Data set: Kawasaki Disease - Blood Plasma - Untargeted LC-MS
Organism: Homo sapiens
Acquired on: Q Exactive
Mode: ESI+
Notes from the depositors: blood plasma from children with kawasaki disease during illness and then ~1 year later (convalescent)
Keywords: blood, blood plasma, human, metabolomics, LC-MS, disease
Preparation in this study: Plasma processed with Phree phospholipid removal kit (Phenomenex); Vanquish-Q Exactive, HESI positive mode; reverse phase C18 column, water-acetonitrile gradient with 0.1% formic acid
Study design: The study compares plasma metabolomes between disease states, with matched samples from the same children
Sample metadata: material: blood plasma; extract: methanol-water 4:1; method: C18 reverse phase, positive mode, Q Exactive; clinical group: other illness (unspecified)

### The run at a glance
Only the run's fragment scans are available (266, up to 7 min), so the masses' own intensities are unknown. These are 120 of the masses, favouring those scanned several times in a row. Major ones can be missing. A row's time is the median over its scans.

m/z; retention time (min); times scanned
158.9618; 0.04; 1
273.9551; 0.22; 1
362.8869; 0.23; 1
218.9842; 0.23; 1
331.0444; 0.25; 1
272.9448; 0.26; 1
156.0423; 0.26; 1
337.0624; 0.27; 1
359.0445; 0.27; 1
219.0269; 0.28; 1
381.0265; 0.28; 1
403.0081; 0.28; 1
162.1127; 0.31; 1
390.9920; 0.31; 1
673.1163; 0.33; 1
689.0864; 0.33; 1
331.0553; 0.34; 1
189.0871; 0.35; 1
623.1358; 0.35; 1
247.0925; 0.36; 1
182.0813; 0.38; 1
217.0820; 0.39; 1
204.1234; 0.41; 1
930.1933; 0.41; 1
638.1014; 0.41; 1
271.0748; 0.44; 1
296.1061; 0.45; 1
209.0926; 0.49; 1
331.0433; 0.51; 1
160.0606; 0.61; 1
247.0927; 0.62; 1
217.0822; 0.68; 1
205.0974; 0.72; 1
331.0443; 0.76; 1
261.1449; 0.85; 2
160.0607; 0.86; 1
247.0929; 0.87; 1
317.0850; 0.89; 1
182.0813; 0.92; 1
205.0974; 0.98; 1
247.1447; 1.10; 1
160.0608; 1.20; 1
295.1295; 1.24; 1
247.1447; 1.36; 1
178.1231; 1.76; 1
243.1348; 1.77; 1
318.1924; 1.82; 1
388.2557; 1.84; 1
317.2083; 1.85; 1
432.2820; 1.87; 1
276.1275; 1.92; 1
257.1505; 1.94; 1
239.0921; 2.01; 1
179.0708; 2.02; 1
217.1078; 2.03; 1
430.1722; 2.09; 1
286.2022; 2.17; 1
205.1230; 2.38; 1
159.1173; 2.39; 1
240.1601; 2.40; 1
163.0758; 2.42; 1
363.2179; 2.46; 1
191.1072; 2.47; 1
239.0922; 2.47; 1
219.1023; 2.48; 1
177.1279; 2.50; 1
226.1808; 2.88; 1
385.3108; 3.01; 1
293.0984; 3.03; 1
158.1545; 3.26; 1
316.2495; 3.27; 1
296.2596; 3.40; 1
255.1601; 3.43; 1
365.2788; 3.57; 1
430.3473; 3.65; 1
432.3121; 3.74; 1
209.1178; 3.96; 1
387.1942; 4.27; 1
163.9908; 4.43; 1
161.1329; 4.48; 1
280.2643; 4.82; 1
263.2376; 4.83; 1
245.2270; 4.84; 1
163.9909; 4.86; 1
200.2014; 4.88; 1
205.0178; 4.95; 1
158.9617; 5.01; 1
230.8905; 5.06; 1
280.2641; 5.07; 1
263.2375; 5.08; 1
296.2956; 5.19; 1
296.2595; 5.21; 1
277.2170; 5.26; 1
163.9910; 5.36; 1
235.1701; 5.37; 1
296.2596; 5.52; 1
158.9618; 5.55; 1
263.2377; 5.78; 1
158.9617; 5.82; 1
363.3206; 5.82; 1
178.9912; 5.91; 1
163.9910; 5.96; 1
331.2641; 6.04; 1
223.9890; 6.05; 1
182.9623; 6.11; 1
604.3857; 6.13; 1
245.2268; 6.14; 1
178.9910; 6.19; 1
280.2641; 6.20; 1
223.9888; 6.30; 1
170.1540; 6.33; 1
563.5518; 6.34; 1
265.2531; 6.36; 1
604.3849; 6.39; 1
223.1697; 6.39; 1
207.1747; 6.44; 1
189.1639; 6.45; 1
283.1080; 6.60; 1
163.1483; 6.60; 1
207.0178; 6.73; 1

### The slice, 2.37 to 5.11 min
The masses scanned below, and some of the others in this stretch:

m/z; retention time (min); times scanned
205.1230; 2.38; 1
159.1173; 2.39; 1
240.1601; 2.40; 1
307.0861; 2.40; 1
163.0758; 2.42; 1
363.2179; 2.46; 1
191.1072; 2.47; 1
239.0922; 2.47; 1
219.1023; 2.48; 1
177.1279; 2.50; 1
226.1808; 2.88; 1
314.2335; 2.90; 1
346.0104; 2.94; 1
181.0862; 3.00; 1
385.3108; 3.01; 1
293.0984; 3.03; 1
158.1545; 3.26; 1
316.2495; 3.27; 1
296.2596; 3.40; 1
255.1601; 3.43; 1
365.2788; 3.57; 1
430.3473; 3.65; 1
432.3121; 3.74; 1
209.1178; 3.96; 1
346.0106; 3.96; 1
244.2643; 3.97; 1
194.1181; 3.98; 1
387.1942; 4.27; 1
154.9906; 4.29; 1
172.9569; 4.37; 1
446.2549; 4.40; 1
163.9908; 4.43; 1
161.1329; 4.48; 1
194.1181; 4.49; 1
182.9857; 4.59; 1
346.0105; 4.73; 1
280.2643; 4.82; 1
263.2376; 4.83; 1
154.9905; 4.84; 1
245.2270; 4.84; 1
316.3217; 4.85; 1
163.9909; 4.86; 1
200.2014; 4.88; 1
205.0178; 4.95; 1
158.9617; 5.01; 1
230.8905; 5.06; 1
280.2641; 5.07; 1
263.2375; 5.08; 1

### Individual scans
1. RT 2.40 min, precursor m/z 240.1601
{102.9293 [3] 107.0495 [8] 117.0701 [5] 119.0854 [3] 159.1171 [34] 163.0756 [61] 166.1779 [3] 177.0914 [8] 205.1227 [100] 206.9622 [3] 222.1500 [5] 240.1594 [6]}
Likely 2-Hydroxyibuprofen, CC(C(=O)O)c1ccc(CC(C)(C)O)cc1 (C13H18O3, [M+NH4]+).
Possible structures for C13H18O3 [M+NH4]+ (probability):
- 0.81 2-Hydroxyibuprofen, CC(C(=O)O)c1ccc(CC(C)(C)O)cc1
- 0.19 other
Annotated peaks:
- m/z 240.1594 precursor
- m/z 222.1500 C13H20NO2+ (loss of H2O)
- m/z 205.1227 C13H17O2+ (loss of H2O + NH3)
- m/z 177.0914 C11H13O2+
- m/z 163.0756 C10H11O2+
- m/z 159.1171 C12H15+
- m/z 117.0701 C9H9+
- m/z 107.0495 C7H7O+

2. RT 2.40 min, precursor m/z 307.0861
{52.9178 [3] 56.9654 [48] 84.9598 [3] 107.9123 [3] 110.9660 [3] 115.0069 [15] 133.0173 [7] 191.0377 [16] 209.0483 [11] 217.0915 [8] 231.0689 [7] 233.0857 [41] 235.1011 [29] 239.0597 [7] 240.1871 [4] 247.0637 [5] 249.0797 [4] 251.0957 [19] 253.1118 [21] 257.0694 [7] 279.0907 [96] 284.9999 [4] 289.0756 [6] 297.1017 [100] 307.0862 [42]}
Probably not a sample metabolite as such: calcium adduct ion, CaC14H19O5+.

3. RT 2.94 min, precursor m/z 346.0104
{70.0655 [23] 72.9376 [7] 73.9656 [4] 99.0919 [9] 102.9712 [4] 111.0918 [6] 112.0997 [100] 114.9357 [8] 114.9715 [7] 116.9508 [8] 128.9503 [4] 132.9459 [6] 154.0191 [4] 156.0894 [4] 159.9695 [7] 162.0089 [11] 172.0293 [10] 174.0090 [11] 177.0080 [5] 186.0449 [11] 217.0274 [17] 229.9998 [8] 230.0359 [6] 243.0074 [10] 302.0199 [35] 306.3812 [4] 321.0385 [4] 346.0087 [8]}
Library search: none. Formula: undetermined. Losses from the precursor: CO2 to 302.0199. Low-mass fragments fit 111.0918 C6H11N2+, 99.0919 C5H11N2+, 70.0655 C4H8N+. Commonly read as 70.0655 (proline immonium), though other structures fit.

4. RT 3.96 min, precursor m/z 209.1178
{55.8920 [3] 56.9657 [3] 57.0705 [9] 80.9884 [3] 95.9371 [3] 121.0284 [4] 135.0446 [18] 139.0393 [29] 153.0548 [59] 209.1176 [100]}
C12H17O3+; most likely C12H16O3 as [M+H]+. No structure assigned.
Annotated peaks:
- m/z 209.1176 precursor
- m/z 153.0548 C8H9O3+ (loss of C4H8)
- m/z 139.0393 C7H7O3+ (loss of C5H10)
- m/z 135.0446 C8H7O2+ (loss of C4H10O)
- m/z 121.0284 C7H5O2+ (loss of C5H12O)
- m/z 57.0705 C4H9+

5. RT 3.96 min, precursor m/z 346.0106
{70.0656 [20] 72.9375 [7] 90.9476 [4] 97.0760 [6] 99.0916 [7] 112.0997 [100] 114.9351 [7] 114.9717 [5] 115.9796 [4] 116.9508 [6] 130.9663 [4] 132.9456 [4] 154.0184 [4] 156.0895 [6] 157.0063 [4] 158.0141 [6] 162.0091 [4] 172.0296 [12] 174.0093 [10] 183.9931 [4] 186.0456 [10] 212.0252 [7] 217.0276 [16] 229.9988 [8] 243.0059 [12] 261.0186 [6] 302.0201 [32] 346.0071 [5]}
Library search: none. Formula: undetermined. Losses from the precursor: CO2 to 302.0201. Low-mass fragments fit 99.0916 C5H11N2+, 97.0760 C5H9N2+, 70.0656 C4H8N+. Commonly read as 70.0656 (proline immonium), though other structures fit.

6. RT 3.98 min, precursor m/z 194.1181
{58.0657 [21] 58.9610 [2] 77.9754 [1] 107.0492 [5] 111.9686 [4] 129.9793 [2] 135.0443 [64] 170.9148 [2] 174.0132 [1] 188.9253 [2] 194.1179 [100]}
Tentatively (4-carboxyphenyl)methyl-trimethylazanium, C[N+](C)(C)Cc1ccc(C(=O)O)cc1 (C11H16NO2, [M]+).
Possible structures for C11H16NO2 [M]+ (probability):
- 0.58 (4-carboxyphenyl)methyl-trimethylazanium, C[N+](C)(C)Cc1ccc(C(=O)O)cc1
- 0.06 (3-carboxyphenyl)methyl-trimethylazanium, C[N+](C)(C)Cc1cccc(C(=O)O)c1
- 0.36 other
Annotated peaks:
- m/z 194.1179 precursor
- m/z 135.0443 C8H7O2+ (loss of C3H9N)
- m/z 107.0492 C7H7O+ (loss of C4H9NO)
- m/z 58.0657 C3H8N+

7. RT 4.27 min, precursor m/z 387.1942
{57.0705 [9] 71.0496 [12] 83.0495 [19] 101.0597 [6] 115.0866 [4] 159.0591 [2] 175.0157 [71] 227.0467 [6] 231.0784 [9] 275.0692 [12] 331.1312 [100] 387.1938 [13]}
Best ion formula, uncertain: C21H27N2O5+.
Annotated peaks:
- m/z 387.1938 precursor
- m/z 331.1312 C17H19N2O5+ (loss of C4H8)
- m/z 227.0467 C12H7N2O3+
- m/z 115.0866 C5H11N2O+
- m/z 101.0597 C5H9O2+
- m/z 83.0495 C5H7O+
- m/z 71.0496 C4H7O+
- m/z 57.0705 C4H9+

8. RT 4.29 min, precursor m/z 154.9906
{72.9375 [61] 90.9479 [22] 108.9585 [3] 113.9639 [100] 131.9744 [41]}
Reads as inorganic or metal-containing ion.

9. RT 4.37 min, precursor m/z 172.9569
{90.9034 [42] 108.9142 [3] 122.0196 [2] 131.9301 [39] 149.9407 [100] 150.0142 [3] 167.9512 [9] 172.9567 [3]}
Reads as inorganic or metal-containing ion.

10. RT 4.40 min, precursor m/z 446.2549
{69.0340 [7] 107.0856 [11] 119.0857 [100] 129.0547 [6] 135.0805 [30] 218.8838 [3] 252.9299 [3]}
C25H36NO6+; most likely C25H32O6 as [M+NH4]+. No structure assigned.
Possible structures for C25H32O6 [M+NH4]+ (probability):
- 0.13 Cc1ccc(C2OC(C(O)CO)C3OC(c4ccc(C)c(C)c4)OC(C)C3O2)cc1C
- 0.09 Cc1ccc(C2OC3COC(c4ccc(C(C)C)cc4)OC3C(C(O)CO)O2)cc1C
- 0.05 Cc1ccc(C2OCC3OC(c4ccc(C(C)C)cc4)OC(C(O)CO)C3O2)cc1C
- 0.73 other
Annotated peaks:
- m/z 135.0805 C9H11O+
- m/z 129.0547 C6H9O3+
- m/z 119.0857 C9H11+
- m/z 107.0856 C8H11+
- m/z 69.0340 C4H5O+

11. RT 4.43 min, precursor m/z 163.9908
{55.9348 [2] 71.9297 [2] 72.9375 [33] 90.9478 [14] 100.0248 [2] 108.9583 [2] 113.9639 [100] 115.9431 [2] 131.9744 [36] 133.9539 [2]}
Reads as inorganic or metal-containing ion.

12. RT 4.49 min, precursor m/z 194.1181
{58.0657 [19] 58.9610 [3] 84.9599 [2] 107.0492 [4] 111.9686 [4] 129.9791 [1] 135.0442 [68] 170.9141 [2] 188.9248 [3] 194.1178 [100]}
Tentatively (4-carboxyphenyl)methyl-trimethylazanium, C[N+](C)(C)Cc1ccc(C(=O)O)cc1 (C11H16NO2, [M]+).
Possible structures for C11H16NO2 [M]+ (probability):
- 0.58 (4-carboxyphenyl)methyl-trimethylazanium, C[N+](C)(C)Cc1ccc(C(=O)O)cc1
- 0.06 (3-carboxyphenyl)methyl-trimethylazanium, C[N+](C)(C)Cc1cccc(C(=O)O)c1
- 0.36 other
Annotated peaks:
- m/z 194.1178 precursor
- m/z 135.0442 C8H7O2+ (loss of C3H9N)
- m/z 107.0492 C7H7O+ (loss of C4H9NO)
- m/z 58.0657 C3H8N+

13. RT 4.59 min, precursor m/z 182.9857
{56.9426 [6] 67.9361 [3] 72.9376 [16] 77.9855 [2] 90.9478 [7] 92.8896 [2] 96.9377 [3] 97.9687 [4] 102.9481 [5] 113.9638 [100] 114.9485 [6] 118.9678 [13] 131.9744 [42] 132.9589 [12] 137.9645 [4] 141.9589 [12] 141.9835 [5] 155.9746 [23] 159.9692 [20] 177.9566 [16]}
Reads as inorganic or metal-containing ion.

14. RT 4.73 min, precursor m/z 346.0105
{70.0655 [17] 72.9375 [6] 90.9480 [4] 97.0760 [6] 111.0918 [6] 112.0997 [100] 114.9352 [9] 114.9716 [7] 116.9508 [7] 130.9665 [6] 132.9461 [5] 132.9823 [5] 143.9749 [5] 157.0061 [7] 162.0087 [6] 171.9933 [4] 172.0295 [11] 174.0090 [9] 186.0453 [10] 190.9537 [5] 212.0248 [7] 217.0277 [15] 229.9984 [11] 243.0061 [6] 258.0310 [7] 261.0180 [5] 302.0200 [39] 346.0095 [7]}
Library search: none. Formula: undetermined. Losses from the precursor: CO2 to 302.0200. Low-mass fragments fit 111.0918 C6H11N2+, 97.0760 C5H9N2+, 70.0655 C4H8N+. Commonly read as 70.0655 (proline immonium), though other structures fit.

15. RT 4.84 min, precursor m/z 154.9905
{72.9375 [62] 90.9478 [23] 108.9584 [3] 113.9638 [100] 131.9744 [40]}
Reads as inorganic or metal-containing ion.

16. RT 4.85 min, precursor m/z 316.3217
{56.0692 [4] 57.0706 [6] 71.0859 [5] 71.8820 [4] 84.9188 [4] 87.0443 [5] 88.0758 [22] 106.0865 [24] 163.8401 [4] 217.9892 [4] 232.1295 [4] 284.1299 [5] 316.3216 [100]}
The ion is C19H42NO2+.
Annotated peaks:
- m/z 316.3216 precursor
- m/z 106.0865 C4H12NO2+
- m/z 88.0758 C4H10NO+
- m/z 87.0443 C4H7O2+
- m/z 71.0859 C5H11+
- m/z 57.0706 C4H9+

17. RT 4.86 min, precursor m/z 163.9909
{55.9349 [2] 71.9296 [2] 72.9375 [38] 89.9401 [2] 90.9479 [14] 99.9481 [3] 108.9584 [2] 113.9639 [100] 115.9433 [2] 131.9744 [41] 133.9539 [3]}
Reads as inorganic or metal-containing ion.

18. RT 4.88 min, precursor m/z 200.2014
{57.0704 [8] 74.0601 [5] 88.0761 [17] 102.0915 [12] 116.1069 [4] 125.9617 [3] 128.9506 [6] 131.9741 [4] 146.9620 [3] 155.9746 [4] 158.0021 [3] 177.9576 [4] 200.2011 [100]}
[M+H]+ of C12H25NO; a weak lead is Dodecanamide, CCCCCCCCCCCC(N)=O or something close to it.
Annotated peaks:
- m/z 200.2011 precursor
- m/z 116.1069 C6H14NO+ (loss of C6H12)
- m/z 102.0915 C5H12NO+ (loss of C7H14)
- m/z 88.0761 C4H10NO+
- m/z 74.0601 C3H8NO+
- m/z 57.0704 C4H9+

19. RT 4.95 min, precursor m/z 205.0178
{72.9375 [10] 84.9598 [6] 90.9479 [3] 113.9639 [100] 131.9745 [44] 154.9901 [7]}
Reads as inorganic or metal-containing ion.

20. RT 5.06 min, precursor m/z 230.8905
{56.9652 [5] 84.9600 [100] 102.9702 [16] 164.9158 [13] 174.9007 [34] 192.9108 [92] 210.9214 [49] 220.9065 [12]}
Reads as inorganic or metal-containing ion.

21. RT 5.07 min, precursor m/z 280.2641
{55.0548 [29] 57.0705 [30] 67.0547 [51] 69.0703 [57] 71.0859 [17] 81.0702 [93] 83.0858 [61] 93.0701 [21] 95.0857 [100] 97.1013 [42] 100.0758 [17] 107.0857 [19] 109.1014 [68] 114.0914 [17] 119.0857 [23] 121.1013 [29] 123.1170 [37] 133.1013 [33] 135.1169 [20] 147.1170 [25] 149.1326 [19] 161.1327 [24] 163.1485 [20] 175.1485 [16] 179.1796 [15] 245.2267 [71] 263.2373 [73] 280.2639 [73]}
A weak lead: FA 18:2 amide, C18H33NO, [M+H]+.
Annotated peaks:
- m/z 280.2639 precursor
- m/z 263.2373 C18H31O+ (loss of NH3)
- m/z 245.2267 C18H29+ (loss of H2O + NH3)
- m/z 179.1796 C13H23+
- m/z 163.1485 C12H19+
- m/z 149.1326 C11H17+
- m/z 147.1170 C11H15+
- m/z 135.1169 C10H15+
- m/z 133.1013 C10H13+
- m/z 123.1170 C9H15+
- m/z 121.1013 C9H13+
- m/z 119.0857 C9H11+
- m/z 114.0914 C6H12NO+
- m/z 109.1014 C8H13+
- m/z 107.0857 C8H11+
- m/z 100.0758 C5H10NO+
- m/z 97.1013 C7H13+
- m/z 95.0857 C7H11+
- m/z 93.0701 C7H9+
- m/z 83.0858 C6H11+
- m/z 81.0702 C6H9+
- m/z 71.0859 C5H11+
- m/z 69.0703 C5H9+
- m/z 67.0547 C5H7+
- m/z 57.0705 C4H9+
- m/z 55.0548 C4H7+

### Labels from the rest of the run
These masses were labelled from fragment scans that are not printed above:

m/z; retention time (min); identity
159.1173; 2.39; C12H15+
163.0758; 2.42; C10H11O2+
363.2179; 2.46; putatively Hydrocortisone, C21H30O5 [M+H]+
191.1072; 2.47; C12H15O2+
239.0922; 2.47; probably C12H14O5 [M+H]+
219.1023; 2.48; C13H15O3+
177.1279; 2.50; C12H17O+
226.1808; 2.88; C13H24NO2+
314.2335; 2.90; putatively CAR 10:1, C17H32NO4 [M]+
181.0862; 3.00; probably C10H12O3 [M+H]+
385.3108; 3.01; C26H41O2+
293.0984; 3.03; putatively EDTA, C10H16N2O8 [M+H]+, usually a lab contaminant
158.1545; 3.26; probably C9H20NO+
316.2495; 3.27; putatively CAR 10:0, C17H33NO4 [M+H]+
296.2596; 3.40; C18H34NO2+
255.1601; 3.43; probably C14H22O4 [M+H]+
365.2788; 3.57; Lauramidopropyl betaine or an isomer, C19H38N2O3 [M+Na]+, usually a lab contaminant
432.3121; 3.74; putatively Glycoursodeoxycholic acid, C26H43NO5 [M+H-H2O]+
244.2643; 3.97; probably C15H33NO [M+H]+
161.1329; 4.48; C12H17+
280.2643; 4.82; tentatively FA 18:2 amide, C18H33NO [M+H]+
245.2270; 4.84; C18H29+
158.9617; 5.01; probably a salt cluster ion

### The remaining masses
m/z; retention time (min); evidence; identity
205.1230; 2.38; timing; probably [M+H-H2O]+ of the molecule that gives 240.1601 (likely 2-Hydroxyibuprofen)
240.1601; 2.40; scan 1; likely 2-Hydroxyibuprofen, C13H18O3 [M+NH4]+
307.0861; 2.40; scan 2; probably a calcium adduct ion
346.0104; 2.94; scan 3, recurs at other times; no label (perhaps background, or a peak's tail)
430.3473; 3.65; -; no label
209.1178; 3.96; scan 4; probably C12H16O3 [M+H]+
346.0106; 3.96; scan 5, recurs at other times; no label (perhaps background, or a peak's tail)
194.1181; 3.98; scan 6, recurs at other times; tentatively (4-carboxyphenyl)methyl-trimethylazanium, C11H16NO2 [M]+, usually a lab contaminant (perhaps background, or a peak's tail)
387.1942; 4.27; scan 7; tentatively C21H27N2O5+
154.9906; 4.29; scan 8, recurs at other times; probably an inorganic or metal-containing ion (perhaps background, or a peak's tail)
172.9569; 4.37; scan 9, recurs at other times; probably an inorganic or metal-containing ion (perhaps background, or a peak's tail)
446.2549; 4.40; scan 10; probably C25H32O6 [M+NH4]+
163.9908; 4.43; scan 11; probably an inorganic or metal-containing ion
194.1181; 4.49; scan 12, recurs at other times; tentatively (4-carboxyphenyl)methyl-trimethylazanium, C11H16NO2 [M]+, usually a lab contaminant (perhaps background, or a peak's tail)
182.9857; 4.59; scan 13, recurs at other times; probably an inorganic or metal-containing ion (perhaps background, or a peak's tail)
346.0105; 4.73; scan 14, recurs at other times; no label (perhaps background, or a peak's tail)
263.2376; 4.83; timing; probably [M+H-NH3]+ of the molecule that gives 280.2643 (tentatively FA 18:2 amide)
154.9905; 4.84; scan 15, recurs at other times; probably an inorganic or metal-containing ion (perhaps background, or a peak's tail)
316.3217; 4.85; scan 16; C19H42NO2+
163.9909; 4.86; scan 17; probably an inorganic or metal-containing ion
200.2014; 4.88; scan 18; tentatively Dodecanamide or an isomer, C12H25NO [M+H]+, usually a lab contaminant
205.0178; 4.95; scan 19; probably an inorganic or metal-containing ion
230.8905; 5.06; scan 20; probably an inorganic or metal-containing ion
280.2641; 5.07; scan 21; tentatively FA 18:2 amide, C18H33NO [M+H]+
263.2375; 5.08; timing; probably [M+H-NH3]+ of the molecule that gives 280.2641 (tentatively FA 18:2 amide)

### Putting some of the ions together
- At 2.40 min, 2 masses probably come from one molecule, likely 2-Hydroxyibuprofen (C13H18O3): 240.1601 [M+NH4]+ and 205.1230 [M+H-H2O]+.
- At 4.82 min, 2 masses probably come from one molecule, tentatively FA 18:2 amide (C18H33NO): 280.2643 [M+H]+ and 263.2376 [M+H-NH3]+.
- At 5.07 min, 2 masses probably come from one molecule, tentatively FA 18:2 amide (C18H33NO): 280.2641 [M+H]+ and 263.2375 [M+H-NH3]+.